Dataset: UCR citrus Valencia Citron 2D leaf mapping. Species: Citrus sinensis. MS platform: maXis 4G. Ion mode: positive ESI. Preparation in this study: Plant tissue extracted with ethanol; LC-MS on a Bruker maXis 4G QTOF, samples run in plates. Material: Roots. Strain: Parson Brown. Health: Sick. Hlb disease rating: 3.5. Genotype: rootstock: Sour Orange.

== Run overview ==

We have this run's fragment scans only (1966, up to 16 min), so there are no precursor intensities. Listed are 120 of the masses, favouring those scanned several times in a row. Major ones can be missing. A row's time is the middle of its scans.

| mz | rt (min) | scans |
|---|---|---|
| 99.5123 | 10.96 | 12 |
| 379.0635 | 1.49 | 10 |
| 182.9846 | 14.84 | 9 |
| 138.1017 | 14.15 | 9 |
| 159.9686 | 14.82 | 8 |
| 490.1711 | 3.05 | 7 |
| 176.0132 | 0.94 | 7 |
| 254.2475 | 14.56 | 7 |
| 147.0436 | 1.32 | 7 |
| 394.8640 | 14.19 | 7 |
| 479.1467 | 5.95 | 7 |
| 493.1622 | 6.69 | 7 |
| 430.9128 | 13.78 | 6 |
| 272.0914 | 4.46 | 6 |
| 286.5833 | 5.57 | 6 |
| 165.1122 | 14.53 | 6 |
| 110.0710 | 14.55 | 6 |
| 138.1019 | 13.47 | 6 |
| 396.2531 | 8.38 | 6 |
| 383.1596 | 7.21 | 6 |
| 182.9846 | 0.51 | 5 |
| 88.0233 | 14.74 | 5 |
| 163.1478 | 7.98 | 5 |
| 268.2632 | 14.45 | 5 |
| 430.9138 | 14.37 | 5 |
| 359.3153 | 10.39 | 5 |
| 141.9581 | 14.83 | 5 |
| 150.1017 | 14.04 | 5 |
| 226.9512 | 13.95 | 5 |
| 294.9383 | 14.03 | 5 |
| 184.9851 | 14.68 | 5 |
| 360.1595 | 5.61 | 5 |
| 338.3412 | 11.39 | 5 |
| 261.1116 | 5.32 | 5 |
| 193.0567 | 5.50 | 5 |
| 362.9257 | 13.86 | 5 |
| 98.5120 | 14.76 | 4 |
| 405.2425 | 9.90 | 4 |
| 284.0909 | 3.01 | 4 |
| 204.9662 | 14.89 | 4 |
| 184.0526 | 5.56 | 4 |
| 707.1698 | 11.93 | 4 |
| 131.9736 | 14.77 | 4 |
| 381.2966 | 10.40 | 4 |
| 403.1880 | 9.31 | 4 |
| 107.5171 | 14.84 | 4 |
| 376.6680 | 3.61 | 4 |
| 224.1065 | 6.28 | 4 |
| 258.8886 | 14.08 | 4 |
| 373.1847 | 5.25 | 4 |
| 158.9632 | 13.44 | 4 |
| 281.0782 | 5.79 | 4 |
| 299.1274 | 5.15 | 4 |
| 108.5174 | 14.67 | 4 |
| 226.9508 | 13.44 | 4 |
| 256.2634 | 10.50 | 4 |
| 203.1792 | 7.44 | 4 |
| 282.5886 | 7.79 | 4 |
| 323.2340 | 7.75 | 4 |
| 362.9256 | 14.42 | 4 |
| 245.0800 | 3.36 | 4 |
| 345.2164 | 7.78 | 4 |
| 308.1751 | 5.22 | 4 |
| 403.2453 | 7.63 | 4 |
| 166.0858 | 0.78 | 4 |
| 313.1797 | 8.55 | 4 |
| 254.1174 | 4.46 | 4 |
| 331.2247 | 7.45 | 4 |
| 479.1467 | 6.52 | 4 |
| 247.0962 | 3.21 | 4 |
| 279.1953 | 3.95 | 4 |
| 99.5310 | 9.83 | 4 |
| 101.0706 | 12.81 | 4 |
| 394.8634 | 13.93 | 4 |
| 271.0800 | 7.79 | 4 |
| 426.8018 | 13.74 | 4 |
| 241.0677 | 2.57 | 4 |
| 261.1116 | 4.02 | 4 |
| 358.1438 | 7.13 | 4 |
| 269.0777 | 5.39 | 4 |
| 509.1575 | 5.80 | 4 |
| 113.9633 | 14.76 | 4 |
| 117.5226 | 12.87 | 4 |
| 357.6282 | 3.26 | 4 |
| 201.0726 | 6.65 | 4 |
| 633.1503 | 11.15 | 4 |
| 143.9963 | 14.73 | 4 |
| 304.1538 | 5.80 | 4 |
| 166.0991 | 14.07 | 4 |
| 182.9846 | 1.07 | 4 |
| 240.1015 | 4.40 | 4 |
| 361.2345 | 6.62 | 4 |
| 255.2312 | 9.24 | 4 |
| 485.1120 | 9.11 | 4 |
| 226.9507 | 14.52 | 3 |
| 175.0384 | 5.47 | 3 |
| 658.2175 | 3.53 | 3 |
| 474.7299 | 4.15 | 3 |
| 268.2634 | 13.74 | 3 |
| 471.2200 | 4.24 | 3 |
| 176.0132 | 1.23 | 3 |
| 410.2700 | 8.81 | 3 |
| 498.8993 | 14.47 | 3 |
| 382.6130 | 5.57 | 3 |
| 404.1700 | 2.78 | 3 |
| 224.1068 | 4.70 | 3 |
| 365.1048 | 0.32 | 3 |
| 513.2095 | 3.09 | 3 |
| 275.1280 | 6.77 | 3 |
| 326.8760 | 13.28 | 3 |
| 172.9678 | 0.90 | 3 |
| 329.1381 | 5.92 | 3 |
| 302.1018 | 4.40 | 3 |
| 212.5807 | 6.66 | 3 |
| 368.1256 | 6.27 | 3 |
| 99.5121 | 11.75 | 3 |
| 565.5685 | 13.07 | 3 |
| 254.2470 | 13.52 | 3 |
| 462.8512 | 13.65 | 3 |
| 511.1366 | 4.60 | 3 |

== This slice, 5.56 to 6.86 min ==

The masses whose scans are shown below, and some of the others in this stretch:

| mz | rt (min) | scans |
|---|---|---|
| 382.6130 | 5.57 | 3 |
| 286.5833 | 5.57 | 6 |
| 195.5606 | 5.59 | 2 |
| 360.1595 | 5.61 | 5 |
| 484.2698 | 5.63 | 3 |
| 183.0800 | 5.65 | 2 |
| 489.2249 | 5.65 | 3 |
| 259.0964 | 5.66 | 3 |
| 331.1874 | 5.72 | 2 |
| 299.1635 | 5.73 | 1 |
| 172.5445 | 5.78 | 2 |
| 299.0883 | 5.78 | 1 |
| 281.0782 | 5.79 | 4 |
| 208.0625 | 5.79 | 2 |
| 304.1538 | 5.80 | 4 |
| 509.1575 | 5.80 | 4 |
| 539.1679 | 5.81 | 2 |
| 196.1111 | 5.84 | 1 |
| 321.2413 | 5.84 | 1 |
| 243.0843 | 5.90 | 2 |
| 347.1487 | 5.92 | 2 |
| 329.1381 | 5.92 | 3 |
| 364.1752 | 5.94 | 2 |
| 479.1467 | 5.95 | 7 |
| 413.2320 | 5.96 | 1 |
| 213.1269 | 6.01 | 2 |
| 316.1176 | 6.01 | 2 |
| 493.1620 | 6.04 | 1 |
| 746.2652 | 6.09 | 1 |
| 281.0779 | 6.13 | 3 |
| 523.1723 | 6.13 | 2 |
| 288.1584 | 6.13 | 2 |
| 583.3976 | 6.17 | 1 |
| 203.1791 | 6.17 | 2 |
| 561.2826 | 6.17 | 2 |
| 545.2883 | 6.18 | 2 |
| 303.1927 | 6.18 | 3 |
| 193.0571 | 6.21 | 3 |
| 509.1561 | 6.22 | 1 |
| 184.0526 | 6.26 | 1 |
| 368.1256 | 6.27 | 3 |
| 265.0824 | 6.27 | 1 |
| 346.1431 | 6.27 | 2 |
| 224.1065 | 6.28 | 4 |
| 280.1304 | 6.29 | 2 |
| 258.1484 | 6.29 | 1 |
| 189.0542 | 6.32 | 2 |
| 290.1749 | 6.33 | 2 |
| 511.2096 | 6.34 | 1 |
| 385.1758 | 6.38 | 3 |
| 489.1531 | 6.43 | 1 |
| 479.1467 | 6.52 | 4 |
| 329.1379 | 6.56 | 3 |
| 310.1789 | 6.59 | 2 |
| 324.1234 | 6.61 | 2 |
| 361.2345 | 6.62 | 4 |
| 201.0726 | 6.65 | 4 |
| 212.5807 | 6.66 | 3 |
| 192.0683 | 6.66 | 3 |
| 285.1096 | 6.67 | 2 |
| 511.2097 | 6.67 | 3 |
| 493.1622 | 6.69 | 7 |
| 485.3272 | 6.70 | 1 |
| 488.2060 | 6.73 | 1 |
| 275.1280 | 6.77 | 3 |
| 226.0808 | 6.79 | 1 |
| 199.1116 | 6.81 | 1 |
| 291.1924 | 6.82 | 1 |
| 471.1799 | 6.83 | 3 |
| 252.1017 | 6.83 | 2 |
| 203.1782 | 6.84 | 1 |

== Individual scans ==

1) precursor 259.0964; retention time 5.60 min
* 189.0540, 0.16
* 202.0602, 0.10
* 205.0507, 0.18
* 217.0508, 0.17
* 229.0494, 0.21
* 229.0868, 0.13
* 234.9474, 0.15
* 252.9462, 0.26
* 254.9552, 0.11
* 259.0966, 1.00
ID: Composition C15H15O4+; not identified further.

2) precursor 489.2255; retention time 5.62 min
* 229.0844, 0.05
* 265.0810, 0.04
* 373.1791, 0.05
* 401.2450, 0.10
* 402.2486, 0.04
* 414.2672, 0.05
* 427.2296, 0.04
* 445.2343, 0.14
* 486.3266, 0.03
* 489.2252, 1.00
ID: Composition C28H34NaO6+; not identified further. A better scan would help confirm this.

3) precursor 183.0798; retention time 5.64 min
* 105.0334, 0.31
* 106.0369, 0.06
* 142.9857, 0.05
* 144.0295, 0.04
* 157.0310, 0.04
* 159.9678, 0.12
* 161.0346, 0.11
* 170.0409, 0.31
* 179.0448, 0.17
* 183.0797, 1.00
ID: Composition C13H11O+; not identified further. A better scan would help confirm this.

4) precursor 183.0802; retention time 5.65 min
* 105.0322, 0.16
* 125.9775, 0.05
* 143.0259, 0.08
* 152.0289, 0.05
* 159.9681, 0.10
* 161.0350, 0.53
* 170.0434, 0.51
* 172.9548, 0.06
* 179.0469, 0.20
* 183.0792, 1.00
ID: Composition C13H11O+; not identified further. A better scan would help confirm this. Some main peaks are unassigned, so the spectrum may be mixed.

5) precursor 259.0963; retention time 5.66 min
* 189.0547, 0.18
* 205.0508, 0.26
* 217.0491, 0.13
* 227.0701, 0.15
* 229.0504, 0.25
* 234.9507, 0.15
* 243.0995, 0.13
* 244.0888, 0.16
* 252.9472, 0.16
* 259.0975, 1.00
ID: Composition C15H15O4+; not identified further.

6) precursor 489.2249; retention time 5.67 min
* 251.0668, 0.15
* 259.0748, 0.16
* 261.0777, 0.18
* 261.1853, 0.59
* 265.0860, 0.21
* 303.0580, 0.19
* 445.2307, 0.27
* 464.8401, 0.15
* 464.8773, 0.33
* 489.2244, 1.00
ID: Composition C28H34NaO6+; not identified further. A better scan would help confirm this.

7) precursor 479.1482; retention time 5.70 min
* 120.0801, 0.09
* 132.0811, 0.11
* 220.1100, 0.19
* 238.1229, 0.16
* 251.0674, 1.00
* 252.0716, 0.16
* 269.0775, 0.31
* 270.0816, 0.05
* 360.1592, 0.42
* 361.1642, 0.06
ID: Composition C28H24NaO6+; not identified further. A better scan would help confirm this. Confidence 0.96.
Fragment ions: 269.0775 C14H14NaO4+; 251.0674 C14H12NaO3+

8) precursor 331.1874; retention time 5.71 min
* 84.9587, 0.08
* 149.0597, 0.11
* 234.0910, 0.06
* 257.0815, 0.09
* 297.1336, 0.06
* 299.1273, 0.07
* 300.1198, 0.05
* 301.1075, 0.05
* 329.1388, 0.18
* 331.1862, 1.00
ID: Best ion formula, uncertain: C18H28NaO4+. Another ion of the same compound would help confirm this.

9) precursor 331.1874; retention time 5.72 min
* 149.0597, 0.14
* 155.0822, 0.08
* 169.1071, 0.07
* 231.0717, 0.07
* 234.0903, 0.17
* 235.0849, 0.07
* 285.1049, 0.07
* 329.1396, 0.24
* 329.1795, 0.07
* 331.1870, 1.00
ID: Best ion formula, uncertain: C18H28NaO4+. Another ion of the same compound would help confirm this.

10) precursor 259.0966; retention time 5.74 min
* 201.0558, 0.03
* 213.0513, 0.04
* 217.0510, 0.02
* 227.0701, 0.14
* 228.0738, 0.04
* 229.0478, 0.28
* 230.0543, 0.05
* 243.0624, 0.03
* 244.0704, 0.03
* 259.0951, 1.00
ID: Composition C15H15O4+; not identified further. A better scan would help confirm this. Confidence 0.97.
Fragment ions: 259.0951 C15H15O4+ precursor; 229.0478 C13H9O4+ loss of C2H6; 227.0701 C14H11O3+ loss of CH4O; 217.0510 C12H9O4+ loss of C3H6; 201.0558 C12H9O3+ loss of C3H6O
Candidates for C15H14O4 [M+H]+, with the chance of each: Alloxanthoxyletin, COc1cc2oc(=O)ccc2c2c1C=CC(C)(C)O2: 14%; Xanthoxyletin, COc1c2c(cc3oc(=O)ccc13)OC(C)(C)C=C2: 5%; 5-Methoxyseselin, COc1cc2c(c3oc(=O)ccc13)C=CC(C)(C)O2: 4%; 4-methoxy-8,8-dimethylpyrano[2,3-f]chromen-2-one, COc1cc(=O)oc2c3c(ccc12)OC(C)(C)C=C3: 4%; none of these: 73%

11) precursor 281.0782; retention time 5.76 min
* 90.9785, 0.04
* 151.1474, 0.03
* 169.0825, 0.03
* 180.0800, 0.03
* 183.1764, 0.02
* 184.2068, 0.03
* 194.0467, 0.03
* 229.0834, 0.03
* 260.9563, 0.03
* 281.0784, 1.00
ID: Best ion formula, uncertain: C15H14NaO4+. A better scan would help confirm this.

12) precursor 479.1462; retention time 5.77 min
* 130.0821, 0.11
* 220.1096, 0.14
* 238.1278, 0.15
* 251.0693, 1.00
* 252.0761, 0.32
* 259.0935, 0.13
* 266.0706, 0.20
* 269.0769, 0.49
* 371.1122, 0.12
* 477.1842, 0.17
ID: Composition C28H24NaO6+; not identified further. A better scan would help confirm this. Confidence 0.96.
Fragment ions: 269.0769 C14H14NaO4+; 259.0935 C13H16NaO4+

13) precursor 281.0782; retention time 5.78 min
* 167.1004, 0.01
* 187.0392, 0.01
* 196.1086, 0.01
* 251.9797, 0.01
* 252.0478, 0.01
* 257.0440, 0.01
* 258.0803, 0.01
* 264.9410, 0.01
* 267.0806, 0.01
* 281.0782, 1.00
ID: Best ion formula, uncertain: C15H14NaO4+. A better scan would help confirm this.

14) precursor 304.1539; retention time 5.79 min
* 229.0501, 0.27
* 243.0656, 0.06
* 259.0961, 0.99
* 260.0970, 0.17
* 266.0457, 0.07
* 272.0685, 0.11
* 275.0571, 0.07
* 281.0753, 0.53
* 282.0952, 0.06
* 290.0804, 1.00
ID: Best ion formula, uncertain: C17H22NO4+. A better scan would help confirm this. Some main peaks are unassigned, so the spectrum may be mixed.

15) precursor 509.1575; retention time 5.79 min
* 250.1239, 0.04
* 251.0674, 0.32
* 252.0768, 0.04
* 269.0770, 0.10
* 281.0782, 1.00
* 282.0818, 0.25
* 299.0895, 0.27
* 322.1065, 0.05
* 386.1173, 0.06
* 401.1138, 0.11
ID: No formula scored well. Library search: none.

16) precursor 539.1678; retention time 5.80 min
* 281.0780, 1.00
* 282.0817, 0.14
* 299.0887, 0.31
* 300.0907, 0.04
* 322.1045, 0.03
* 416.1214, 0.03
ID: Composition C30H28NaO8+; not identified further. Confidence 0.99.

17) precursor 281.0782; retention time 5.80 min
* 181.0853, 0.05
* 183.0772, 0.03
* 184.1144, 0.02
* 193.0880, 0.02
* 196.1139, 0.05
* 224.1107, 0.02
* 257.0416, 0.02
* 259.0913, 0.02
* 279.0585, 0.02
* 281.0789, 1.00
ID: Best ion formula, uncertain: C15H14NaO4+. A better scan would help confirm this.

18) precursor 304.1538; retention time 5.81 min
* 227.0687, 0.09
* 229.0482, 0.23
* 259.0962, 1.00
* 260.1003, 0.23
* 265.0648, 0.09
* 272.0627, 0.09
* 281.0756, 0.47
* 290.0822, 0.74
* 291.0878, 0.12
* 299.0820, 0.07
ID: Best ion formula, uncertain: C17H22NO4+. Some main peaks are unassigned, so the spectrum may be mixed.

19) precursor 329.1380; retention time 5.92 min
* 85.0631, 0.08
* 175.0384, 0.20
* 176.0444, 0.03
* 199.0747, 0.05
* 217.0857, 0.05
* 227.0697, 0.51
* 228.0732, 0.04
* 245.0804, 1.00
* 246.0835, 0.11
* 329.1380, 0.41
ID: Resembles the [M+H]+ spectrum of (9-acetyloxy-8,8-dimethyl-2-oxo-9,10-dihydropyrano[2,3-f]chromen-10-yl) (Z)-2-methylbut-2-enoate (CC=C(C)C(=O)OC1c2c(ccc3ccc(=O)oc23)OC(C)(C)C1OC(C)=O, m/z 387.1438); the precursor differs by -C2H2O2. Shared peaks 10, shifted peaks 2. Formula C19H20O5, [M+H]+. The scaffold is a hypothesis.
Fragment ions: 329.1380 C19H21O5+ precursor; 245.0804 C14H13O4+ loss of C5H8O; 227.0697 C14H11O3+ loss of C5H10O2; 217.0857 C13H13O3+ loss of C6H8O2; 199.0747 C13H11O2+ loss of C6H10O3; 175.0384 C10H7O3+ loss of C9H14O2

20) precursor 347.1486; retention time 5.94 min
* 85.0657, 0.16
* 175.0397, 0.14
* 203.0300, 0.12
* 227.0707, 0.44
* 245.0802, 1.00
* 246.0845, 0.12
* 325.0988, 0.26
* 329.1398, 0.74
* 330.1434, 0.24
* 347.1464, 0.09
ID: Ion C19H23O6+, likely [M+H]+ of C19H22O6; structure open. Confidence 0.94. Class: Coumarins and derivatives.
Fragment ions: 347.1464 C19H23O6+ precursor; 329.1398 C19H21O5+ loss of H2O; 245.0802 C14H13O4+ loss of C5H10O2; 227.0707 C14H11O3+ loss of C5H12O3; 175.0397 C10H7O3+ loss of C9H16O3; 85.0657 C5H9O+
Candidates for C19H22O6 [M+H]+, with the chance of each: CC(C)CC(=O)OC1C(O)c2c(ccc3ccc(=O)oc23)OC1(C)C: 47%; CCC(C)C(=O)OC1C(O)c2c(ccc3ccc(=O)oc23)OC1(C)C: 8%; CC(C)CC(=O)OC1c2c(ccc3ccc(=O)oc23)OC(C)(C)C1O: 3%; none of these: 42%

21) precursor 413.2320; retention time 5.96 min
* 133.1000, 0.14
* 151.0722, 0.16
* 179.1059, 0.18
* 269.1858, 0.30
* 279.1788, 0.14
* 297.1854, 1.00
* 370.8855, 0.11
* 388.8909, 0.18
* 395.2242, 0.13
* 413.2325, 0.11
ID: Best ion formula, uncertain: C25H33O5+. Confidence 0.84.
Fragment ions: 413.2325 C25H33O5+ precursor; 395.2242 C25H31O4+ loss of H2O; 297.1854 C20H25O2+ loss of C5H8O3; 179.1059 C11H15O2+; 133.1000 C10H13+

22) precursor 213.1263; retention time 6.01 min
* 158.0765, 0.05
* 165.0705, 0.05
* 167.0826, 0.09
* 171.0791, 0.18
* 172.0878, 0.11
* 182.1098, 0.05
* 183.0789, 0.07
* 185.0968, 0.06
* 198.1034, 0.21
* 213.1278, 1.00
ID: Composition C15H17O+; not identified further. Confidence 1.00.
Fragment ions: 213.1278 C15H17O+ precursor; 185.0968 C13H13O+ loss of C2H4; 183.0789 C13H11O+ loss of C2H6; 171.0791 C12H11O+ loss of C3H6; 165.0705 C13H9+

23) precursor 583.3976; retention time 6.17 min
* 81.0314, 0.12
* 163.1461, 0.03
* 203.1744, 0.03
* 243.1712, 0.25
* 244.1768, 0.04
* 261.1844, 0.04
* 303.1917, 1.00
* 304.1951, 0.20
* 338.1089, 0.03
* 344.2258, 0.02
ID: Composition C34H56NaO6+; not identified further. Confidence 0.97.
Fragment ions: 303.1917 C17H28NaO3+; 243.1712 C15H24NaO+; 81.0314 C3H6NaO+

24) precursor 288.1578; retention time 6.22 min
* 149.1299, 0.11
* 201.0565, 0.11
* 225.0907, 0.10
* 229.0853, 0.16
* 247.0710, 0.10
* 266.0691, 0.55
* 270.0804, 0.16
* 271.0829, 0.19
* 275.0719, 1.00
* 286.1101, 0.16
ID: Best ion formula, uncertain: C17H22NO3+. A better scan would help confirm this. Some main peaks are unassigned, so the spectrum may be mixed.

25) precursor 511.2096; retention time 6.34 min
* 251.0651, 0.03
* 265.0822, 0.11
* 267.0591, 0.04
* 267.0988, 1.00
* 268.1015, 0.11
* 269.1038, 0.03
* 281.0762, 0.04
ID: Composition C30H32NaO6+; not identified further. Confidence 0.94.
Fragment ions: 267.0988 C15H16NaO3+; 265.0822 C15H14NaO3+

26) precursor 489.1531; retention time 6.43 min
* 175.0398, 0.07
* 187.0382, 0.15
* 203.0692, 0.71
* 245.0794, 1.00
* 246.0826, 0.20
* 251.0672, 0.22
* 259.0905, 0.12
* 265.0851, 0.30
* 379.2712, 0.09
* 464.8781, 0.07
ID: Composition C28H25O8+; not identified further. Confidence 0.97. Class: Coumarins and derivatives.
Fragment ions: 265.0851 C17H13O3+; 245.0794 C14H13O4+; 203.0692 C12H11O3+; 187.0382 C11H7O3+; 175.0398 C10H7O3+

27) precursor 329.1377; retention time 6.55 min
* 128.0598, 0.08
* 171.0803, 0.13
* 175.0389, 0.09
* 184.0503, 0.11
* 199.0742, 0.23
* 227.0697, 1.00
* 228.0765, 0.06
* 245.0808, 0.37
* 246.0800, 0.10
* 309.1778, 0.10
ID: Composition C19H21O5+; not identified further. Confidence 1.00.
Fragment ions: 245.0808 C14H13O4+ loss of C5H8O; 227.0697 C14H11O3+ loss of C5H10O2; 199.0742 C13H11O2+ loss of C6H10O3; 175.0389 C10H7O3+ loss of C9H14O2; 171.0803 C12H11O+ loss of C7H10O4
Candidates for C19H22O6 [M+H-H2O]+, with the chance of each: CC(C)CC(=O)OC1C(O)c2c(ccc3ccc(=O)oc23)OC1(C)C: 8%; CC(C)CC(=O)OC1c2c(ccc3ccc(=O)oc23)OC(C)(C)C1O: 5%; none of these: 87%

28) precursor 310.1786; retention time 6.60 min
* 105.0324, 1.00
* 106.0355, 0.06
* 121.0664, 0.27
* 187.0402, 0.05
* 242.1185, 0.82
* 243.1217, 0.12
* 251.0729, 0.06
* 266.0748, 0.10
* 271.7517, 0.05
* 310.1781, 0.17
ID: Composition C20H24NO2+; not identified further. A better scan would help confirm this. Confidence 0.93.
Fragment ions: 310.1781 C20H24NO2+ precursor; 242.1185 C15H16NO2+ loss of C5H8; 105.0324 C7H5O+

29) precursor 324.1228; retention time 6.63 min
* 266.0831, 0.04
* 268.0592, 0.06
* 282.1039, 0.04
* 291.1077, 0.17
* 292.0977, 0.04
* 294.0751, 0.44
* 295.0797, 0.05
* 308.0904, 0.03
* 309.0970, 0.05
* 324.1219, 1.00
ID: Composition C19H18NO4+; not identified further. Confidence 0.97.
Fragment ions: 324.1219 C19H18NO4+ precursor; 308.0904 C18H14NO4+ loss of CH4; 294.0751 C17H12NO4+ loss of C2H6; 292.0977 C18H14NO3+ loss of CH4O; 268.0592 C15H10NO4+ loss of C4H8; 266.0831 C16H12NO3+ loss of C3H6O

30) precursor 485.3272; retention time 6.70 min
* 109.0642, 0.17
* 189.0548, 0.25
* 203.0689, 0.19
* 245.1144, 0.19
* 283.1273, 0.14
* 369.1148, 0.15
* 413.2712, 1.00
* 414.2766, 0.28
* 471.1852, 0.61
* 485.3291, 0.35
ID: Composition C30H45O5+; not identified further. Confidence 0.91.
Fragment ions: 485.3291 C30H45O5+ precursor; 413.2712 C26H37O4+ loss of C4H8O; 203.0689 C12H11O3+; 189.0548 C11H9O3+; 109.0642 C7H9O+

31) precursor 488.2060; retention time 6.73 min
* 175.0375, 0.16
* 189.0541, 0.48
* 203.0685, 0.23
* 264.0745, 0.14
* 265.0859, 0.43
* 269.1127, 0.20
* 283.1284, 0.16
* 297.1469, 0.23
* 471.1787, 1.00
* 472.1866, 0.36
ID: Ion C29H30NO6+, likely [M+NH4]+ of C29H26O6; structure open. Confidence 0.94.
Fragment ions: 471.1787 C29H27O6+ loss of NH3; 297.1469 C19H21O3+ loss of C10H9NO3; 265.0859 C17H13O3+; 203.0685 C12H11O3+; 189.0541 C11H9O3+; 175.0375 C10H7O3+

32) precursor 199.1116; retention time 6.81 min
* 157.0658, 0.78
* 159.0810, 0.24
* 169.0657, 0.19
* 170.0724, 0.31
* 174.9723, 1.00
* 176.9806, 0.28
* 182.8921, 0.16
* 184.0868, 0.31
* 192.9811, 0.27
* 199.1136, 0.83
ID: Best ion formula, uncertain: C14H15O+.

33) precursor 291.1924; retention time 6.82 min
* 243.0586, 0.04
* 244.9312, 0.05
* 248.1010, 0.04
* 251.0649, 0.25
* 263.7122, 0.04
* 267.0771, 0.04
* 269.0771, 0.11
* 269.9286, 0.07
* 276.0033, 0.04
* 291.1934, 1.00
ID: Composition C16H28NaO3+; not identified further. Another ion of the same compound would help confirm this.

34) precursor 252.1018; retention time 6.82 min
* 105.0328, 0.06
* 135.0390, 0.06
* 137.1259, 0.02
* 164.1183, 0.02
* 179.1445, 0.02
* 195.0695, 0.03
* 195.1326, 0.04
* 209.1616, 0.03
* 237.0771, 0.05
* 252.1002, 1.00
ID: Best ion formula, uncertain: C16H14NO2+.

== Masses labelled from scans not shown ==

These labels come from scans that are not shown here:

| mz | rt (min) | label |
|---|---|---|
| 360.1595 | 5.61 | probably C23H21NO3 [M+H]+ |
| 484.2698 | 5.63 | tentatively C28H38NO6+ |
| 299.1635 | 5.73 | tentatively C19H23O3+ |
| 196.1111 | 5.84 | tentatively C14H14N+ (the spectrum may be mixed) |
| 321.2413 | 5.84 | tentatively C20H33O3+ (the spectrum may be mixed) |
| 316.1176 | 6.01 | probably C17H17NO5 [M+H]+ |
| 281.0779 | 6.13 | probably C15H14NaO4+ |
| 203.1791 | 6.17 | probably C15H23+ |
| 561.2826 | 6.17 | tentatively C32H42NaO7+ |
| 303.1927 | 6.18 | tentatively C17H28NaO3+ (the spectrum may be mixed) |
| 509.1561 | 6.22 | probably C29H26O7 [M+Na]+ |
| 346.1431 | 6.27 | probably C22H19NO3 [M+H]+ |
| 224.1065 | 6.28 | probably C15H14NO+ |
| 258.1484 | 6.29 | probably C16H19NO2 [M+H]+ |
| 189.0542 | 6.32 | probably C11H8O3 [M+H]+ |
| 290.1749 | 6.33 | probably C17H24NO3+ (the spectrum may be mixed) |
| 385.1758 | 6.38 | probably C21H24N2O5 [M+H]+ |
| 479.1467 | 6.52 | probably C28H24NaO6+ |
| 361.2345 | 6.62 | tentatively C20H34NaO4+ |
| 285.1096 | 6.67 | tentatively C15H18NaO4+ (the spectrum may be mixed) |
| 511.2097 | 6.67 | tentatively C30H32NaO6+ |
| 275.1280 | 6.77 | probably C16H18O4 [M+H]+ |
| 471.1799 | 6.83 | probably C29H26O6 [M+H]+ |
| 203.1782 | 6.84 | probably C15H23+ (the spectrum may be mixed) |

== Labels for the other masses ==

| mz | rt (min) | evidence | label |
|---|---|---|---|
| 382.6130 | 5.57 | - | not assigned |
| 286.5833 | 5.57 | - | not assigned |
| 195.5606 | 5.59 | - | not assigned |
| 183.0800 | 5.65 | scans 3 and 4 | probably C13H11O+ |
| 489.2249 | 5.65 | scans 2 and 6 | probably C28H34NaO6+ |
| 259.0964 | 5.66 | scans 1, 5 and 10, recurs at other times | probably C15H15O4+ (perhaps background, or a peak's tail) |
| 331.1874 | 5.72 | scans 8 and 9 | tentatively C18H28NaO4+ |
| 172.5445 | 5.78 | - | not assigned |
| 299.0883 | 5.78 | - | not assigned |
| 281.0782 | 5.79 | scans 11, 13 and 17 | tentatively C15H14NaO4+ |
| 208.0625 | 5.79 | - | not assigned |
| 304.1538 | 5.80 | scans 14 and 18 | tentatively C17H22NO4+ (the spectrum may be mixed) |
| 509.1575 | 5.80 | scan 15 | not assigned |
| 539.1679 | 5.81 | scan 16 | C30H28NaO8+ |
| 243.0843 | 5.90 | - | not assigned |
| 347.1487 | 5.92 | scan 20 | probably C19H22O6 [M+H]+ |
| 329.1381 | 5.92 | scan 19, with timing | probably [M+H-H2O]+ of the molecule that gives 347.1487 (C19H22O6) |
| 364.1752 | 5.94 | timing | probably [M+NH4]+ of the molecule that gives 347.1487 (C19H22O6) |
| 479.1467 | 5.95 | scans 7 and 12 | probably C28H24NaO6+ |
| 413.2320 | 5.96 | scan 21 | tentatively C25H33O5+ |
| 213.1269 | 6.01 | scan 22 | C15H17O+ |
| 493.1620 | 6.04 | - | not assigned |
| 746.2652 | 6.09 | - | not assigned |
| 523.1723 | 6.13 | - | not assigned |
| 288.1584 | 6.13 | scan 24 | tentatively C17H22NO3+ (the spectrum may be mixed) |
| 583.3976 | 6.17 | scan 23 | C34H56NaO6+ |
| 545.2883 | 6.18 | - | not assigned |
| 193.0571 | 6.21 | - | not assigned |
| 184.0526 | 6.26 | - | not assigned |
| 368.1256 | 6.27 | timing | probably [M+Na]+ of the molecule that gives 346.1431 (C22H19NO3) |
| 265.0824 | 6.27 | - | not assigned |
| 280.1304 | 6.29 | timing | probably [M+Na]+ of the molecule that gives 258.1484 (C16H19NO2) |
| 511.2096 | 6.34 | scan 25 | C30H32NaO6+ |
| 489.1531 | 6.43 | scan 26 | C28H25O8+ |
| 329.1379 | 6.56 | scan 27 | C19H21O5+ |
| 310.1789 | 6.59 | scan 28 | probably C20H24NO2+ |
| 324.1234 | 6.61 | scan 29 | C19H18NO4+ |
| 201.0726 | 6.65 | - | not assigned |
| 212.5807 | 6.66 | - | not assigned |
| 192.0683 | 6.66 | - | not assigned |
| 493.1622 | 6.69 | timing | probably [M+Na]+ of the molecule that gives 488.2060 (C29H26O6) |
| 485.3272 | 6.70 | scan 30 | C30H45O5+ |
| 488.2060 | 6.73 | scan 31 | probably C29H26O6 [M+NH4]+ |
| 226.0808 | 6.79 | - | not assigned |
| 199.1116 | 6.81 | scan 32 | tentatively C14H15O+ |
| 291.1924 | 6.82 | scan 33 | probably C16H28NaO3+ |
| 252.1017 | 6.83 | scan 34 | tentatively C16H14NO2+ |

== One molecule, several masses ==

- At 5.92 min, 3 masses probably come from one molecule, C19H22O6: 347.1487 [M+H]+, 364.1752 [M+NH4]+ and 329.1381 [M+H-H2O]+.
- At 6.27 min, 2 masses probably come from one molecule, C22H19NO3: 346.1431 [M+H]+ and 368.1256 [M+Na]+.
- At 6.29 min, 2 masses probably come from one molecule, C16H19NO2: 258.1484 [M+H]+ and 280.1304 [M+Na]+.
- At 6.73 min, 2 masses probably come from one molecule, C29H26O6: 488.2060 [M+NH4]+ and 493.1622 [M+Na]+.